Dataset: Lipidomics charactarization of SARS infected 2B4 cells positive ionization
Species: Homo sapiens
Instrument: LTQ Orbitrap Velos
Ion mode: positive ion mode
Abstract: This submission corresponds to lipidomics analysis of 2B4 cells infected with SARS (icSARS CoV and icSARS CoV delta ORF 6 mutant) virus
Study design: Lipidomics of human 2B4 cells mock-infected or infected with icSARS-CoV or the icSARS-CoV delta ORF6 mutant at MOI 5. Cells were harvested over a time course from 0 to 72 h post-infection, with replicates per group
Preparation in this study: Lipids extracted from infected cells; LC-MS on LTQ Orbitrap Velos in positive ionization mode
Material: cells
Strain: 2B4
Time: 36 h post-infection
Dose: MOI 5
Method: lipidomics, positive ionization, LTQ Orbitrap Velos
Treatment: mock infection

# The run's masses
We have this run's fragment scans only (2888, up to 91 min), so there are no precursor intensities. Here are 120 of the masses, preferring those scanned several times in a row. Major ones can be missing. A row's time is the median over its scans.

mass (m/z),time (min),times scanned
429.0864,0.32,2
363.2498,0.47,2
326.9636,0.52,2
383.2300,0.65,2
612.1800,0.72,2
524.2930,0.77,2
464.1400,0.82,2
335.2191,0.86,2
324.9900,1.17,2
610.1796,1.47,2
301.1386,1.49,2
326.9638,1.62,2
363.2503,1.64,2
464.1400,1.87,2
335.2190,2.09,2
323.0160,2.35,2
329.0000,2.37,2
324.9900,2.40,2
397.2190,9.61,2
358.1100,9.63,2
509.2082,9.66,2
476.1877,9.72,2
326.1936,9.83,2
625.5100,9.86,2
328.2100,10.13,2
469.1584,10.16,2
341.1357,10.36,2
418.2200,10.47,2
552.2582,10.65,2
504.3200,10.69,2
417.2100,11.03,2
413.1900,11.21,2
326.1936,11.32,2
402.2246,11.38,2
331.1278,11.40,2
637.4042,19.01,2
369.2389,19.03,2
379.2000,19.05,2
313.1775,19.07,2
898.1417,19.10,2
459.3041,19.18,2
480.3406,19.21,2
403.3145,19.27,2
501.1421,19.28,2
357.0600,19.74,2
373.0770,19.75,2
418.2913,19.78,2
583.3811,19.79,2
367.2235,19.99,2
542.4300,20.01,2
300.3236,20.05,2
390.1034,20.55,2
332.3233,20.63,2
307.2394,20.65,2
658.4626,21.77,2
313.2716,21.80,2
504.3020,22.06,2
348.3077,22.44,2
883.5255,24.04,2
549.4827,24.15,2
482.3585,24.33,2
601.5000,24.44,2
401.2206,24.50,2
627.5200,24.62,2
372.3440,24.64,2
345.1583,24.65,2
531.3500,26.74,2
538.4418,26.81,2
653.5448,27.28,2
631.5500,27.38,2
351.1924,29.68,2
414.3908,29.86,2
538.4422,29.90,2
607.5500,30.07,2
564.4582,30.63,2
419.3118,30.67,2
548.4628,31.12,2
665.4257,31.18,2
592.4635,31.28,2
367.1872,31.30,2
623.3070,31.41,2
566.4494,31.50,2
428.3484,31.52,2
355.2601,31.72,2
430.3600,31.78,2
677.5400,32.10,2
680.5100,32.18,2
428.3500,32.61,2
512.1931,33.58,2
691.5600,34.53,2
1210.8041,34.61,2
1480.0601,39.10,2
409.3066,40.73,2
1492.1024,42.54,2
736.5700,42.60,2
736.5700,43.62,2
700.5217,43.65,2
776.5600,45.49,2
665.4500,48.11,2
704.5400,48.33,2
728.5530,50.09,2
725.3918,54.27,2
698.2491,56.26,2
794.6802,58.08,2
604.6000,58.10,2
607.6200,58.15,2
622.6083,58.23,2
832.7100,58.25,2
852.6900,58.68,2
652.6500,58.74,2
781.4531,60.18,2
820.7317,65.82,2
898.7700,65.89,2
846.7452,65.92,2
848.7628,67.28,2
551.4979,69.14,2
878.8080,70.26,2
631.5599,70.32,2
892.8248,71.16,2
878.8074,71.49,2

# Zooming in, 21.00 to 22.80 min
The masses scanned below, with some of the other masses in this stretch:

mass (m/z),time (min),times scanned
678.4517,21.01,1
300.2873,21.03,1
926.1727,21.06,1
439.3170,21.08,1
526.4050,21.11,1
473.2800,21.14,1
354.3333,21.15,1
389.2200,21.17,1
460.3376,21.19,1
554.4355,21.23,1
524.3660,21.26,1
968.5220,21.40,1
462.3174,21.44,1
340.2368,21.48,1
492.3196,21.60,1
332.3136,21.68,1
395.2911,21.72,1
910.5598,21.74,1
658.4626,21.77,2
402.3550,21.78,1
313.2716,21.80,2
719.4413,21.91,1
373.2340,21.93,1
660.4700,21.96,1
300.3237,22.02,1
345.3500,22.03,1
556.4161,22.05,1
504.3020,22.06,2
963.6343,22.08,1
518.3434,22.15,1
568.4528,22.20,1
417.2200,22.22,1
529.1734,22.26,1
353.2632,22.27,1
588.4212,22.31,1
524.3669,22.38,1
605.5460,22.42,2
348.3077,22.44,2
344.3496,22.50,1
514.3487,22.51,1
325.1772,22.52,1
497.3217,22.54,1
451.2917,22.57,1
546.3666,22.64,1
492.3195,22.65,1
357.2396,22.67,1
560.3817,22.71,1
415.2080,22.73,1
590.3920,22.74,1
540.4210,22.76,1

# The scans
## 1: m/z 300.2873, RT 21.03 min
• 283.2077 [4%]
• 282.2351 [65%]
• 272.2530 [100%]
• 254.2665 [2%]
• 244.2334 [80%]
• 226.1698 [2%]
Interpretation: Composition C18H38NO2+; not identified further. Much of the strong signal is not assigned to this ion.

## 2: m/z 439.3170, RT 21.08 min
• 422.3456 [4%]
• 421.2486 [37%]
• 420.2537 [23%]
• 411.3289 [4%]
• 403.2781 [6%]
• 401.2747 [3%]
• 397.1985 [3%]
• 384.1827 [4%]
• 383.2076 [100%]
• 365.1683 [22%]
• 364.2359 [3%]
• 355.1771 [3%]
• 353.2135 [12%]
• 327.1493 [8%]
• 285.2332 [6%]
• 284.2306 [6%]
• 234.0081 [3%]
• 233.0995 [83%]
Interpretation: Composition C29H43O3+; not identified further. A better scan would help confirm this. Much of the strong signal is not assigned to this ion.

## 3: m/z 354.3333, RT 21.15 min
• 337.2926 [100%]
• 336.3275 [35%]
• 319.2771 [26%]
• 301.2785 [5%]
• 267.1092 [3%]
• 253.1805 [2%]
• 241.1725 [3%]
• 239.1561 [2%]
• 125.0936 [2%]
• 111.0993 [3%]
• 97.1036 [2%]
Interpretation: Ion formula probably C22H44NO2+. A better scan would help confirm this. Much of the strong signal is not assigned to this ion.

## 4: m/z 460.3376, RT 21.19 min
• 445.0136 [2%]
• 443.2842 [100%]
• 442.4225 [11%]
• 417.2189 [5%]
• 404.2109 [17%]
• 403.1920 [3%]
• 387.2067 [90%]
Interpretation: Ion formula probably C28H46NO4+. A better scan would help confirm this. Much of the strong signal is not assigned to this ion.

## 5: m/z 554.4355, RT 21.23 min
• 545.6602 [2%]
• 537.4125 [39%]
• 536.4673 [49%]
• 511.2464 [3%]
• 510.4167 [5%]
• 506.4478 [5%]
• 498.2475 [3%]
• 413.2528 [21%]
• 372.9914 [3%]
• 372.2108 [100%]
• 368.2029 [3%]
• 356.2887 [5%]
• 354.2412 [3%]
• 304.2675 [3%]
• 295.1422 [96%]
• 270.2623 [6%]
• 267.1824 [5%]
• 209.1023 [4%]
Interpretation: Ion formula probably C32H60NO6+. A better scan would help confirm this.

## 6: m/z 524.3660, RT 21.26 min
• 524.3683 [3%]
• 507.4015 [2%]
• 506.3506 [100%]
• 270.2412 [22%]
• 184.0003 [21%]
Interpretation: Ion formula probably C26H55NO7P+.

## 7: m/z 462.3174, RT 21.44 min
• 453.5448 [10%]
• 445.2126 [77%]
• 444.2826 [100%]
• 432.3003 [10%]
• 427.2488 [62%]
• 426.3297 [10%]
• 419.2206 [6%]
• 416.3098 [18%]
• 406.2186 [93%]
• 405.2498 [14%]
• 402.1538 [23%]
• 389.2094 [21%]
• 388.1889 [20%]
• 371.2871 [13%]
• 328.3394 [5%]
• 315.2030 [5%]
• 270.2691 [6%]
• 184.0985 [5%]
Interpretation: Ion formula probably C27H44NO5+. Much of the strong signal is not assigned to this ion.

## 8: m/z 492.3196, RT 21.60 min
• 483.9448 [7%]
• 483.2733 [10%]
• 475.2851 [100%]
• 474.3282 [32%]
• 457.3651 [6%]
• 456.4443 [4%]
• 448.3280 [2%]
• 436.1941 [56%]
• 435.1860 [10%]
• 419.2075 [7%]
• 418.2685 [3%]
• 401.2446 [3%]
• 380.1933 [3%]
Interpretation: Ion formula probably C28H47NO4P+. This ion alone may not settle the call.

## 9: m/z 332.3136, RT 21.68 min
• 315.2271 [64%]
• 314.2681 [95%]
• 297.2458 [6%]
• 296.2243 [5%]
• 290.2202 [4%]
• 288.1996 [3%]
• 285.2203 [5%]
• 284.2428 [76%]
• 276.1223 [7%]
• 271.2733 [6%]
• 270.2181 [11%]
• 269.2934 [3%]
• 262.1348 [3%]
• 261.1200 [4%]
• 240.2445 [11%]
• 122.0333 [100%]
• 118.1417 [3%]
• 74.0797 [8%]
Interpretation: Ion formula probably C19H42NO3+. A better scan would help confirm this.

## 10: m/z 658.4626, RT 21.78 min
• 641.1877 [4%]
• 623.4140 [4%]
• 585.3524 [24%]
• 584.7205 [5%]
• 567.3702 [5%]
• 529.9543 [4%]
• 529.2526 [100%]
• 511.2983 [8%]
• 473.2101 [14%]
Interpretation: Composition C39H64NO7+; not identified further. A better scan would help confirm this. Much of the strong signal is not assigned to this ion.

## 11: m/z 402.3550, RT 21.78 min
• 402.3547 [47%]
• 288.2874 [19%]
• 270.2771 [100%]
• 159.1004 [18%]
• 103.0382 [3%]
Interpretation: Fragments: 288.2874 C17H38NO2+, 270.2771 C17H36NO+. Ion formula probably C23H48NO4+.

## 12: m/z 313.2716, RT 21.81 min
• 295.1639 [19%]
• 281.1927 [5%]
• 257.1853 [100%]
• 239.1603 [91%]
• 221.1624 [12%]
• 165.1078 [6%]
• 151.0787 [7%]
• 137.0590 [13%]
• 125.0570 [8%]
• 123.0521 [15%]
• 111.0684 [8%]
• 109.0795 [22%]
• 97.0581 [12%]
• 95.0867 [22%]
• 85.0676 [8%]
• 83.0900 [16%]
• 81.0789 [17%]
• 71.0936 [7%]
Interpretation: Ion formula probably C19H37O3+. A better scan would help confirm this. Much of the strong signal is not assigned to this ion.

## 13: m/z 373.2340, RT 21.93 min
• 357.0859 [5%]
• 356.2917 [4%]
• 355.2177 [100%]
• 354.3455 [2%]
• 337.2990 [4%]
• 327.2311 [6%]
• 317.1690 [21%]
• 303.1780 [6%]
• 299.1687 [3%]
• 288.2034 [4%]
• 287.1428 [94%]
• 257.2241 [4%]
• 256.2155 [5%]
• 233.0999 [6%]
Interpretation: Ion formula probably C23H33O4+. A better scan would help confirm this. Much of the strong signal is not assigned to this ion.

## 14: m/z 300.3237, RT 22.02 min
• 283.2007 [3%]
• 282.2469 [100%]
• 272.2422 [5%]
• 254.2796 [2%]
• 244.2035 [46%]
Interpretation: Composition C19H42NO+; not identified further. A better scan would help confirm this. Much of the strong signal is not assigned to this ion.

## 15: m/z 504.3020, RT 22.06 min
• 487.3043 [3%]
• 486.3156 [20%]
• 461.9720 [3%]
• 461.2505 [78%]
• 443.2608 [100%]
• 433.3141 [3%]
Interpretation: Composition C23H48NNaO7P+; not identified further. A better scan would help confirm this. Much of the strong signal is not assigned to this ion.

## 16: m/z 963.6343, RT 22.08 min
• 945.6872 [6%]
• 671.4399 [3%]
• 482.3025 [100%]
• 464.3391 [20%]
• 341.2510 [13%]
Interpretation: Ion formula probably C46H97N2O14P2+. A better scan would help confirm this.

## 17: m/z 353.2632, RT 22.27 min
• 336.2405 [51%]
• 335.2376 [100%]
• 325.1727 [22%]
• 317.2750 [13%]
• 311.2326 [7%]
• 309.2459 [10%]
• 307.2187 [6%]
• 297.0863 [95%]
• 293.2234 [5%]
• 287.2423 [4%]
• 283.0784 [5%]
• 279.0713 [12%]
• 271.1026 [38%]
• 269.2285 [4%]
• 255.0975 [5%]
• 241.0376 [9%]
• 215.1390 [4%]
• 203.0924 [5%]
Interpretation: Ion formula probably C19H38NaO4+. This ion alone may not settle the call. Much of the strong signal is not assigned to this ion.

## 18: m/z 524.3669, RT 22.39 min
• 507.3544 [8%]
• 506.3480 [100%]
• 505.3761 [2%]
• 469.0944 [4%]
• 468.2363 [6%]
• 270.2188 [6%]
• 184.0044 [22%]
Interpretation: Ion formula probably C26H55NO7P+. Much of the strong signal is not assigned to this ion.

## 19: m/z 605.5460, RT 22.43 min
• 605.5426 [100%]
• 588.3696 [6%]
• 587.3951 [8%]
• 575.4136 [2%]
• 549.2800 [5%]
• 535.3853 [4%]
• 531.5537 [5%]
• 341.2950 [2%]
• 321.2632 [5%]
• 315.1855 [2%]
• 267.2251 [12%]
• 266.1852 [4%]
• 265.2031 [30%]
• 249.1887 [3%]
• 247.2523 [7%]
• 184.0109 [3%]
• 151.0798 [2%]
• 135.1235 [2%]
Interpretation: Composition C39H73O4+; not identified further. A better scan would help confirm this.

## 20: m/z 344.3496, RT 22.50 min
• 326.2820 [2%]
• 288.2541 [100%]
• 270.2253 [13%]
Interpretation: Ion formula probably C21H46NO2+. Much of the strong signal is not assigned to this ion.

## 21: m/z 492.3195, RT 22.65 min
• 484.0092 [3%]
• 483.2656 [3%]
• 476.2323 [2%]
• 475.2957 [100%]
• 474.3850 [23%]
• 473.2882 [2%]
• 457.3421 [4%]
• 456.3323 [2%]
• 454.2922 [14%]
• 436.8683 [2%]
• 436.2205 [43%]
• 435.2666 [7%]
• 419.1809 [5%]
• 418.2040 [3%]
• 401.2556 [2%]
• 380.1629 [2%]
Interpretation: Ion formula probably C28H47NO4P+. This ion alone may not settle the call.

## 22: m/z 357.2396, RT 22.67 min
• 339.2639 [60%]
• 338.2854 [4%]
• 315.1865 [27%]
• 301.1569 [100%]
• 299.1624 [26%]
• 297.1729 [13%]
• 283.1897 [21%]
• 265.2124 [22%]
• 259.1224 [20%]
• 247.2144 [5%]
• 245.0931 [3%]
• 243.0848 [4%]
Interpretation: Composition C23H33O3+; not identified further. A better scan would help confirm this. Much of the strong signal is not assigned to this ion.

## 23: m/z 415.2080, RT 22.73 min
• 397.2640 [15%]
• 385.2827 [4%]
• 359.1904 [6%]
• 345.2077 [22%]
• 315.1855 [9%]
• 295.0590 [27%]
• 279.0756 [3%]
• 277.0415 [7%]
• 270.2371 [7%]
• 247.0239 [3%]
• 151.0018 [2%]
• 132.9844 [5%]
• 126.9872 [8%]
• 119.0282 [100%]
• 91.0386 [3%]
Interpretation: Ion formula probably C24H31O6+. A better scan would help confirm this. Much of the strong signal is not assigned to this ion.

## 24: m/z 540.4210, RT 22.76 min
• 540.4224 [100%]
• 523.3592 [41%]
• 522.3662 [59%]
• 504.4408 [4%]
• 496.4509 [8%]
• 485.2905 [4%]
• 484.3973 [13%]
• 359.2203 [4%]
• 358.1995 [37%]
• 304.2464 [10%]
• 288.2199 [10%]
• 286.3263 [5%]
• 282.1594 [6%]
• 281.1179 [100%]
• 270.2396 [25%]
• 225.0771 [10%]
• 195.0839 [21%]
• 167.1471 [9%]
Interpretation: Peaks explained: 484.3973 C28H54NO5+, 304.2464 C16H34NO4+. Ion formula probably C31H58NO6+.

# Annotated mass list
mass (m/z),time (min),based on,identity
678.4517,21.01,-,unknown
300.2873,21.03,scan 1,probably C18H38NO2+ (the spectrum may be mixed)
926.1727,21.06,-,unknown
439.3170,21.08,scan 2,probably C29H43O3+ (the spectrum may be mixed)
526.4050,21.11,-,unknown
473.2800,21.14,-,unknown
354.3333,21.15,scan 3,tentatively C22H44NO2+ (the spectrum may be mixed)
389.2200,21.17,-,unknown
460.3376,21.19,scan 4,tentatively C28H46NO4+ (the spectrum may be mixed)
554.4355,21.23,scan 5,tentatively C32H60NO6+
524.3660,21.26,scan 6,tentatively C26H55NO7P+
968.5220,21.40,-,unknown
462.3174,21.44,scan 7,tentatively C27H44NO5+ (the spectrum may be mixed)
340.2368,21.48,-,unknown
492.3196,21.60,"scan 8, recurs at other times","tentatively C28H47NO4P+ (perhaps background, or a peak's tail)"
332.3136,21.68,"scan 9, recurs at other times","tentatively C19H42NO3+ (perhaps background, or a peak's tail)"
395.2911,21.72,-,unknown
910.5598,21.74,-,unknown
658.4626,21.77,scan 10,probably C39H64NO7+ (the spectrum may be mixed)
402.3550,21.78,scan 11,tentatively C23H48NO4+
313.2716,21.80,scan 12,tentatively C19H37O3+ (the spectrum may be mixed)
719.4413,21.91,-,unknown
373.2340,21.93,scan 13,tentatively C23H33O4+ (the spectrum may be mixed)
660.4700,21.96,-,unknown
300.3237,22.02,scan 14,probably C19H42NO+ (the spectrum may be mixed)
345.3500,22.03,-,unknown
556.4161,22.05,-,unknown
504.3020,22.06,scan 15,probably C23H48NNaO7P+ (the spectrum may be mixed)
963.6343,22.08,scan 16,tentatively C46H97N2O14P2+
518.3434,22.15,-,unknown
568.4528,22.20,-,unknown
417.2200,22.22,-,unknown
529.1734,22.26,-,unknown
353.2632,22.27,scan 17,tentatively C19H38NaO4+ (the spectrum may be mixed)
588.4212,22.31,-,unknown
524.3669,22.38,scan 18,tentatively C26H55NO7P+ (the spectrum may be mixed)
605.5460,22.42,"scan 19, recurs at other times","probably C39H73O4+ (perhaps background, or a peak's tail)"
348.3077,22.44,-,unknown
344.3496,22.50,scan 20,tentatively C21H46NO2+ (the spectrum may be mixed)
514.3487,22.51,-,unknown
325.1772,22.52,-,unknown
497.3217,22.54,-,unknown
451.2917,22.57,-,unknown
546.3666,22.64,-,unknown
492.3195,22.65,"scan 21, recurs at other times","tentatively C28H47NO4P+ (perhaps background, or a peak's tail)"
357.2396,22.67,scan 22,probably C23H33O3+ (the spectrum may be mixed)
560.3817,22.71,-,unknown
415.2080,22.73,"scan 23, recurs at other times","tentatively C24H31O6+ (the spectrum may be mixed) (perhaps background, or a peak's tail)"
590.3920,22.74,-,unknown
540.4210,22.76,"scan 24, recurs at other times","tentatively C31H58NO6+ (perhaps background, or a peak's tail)"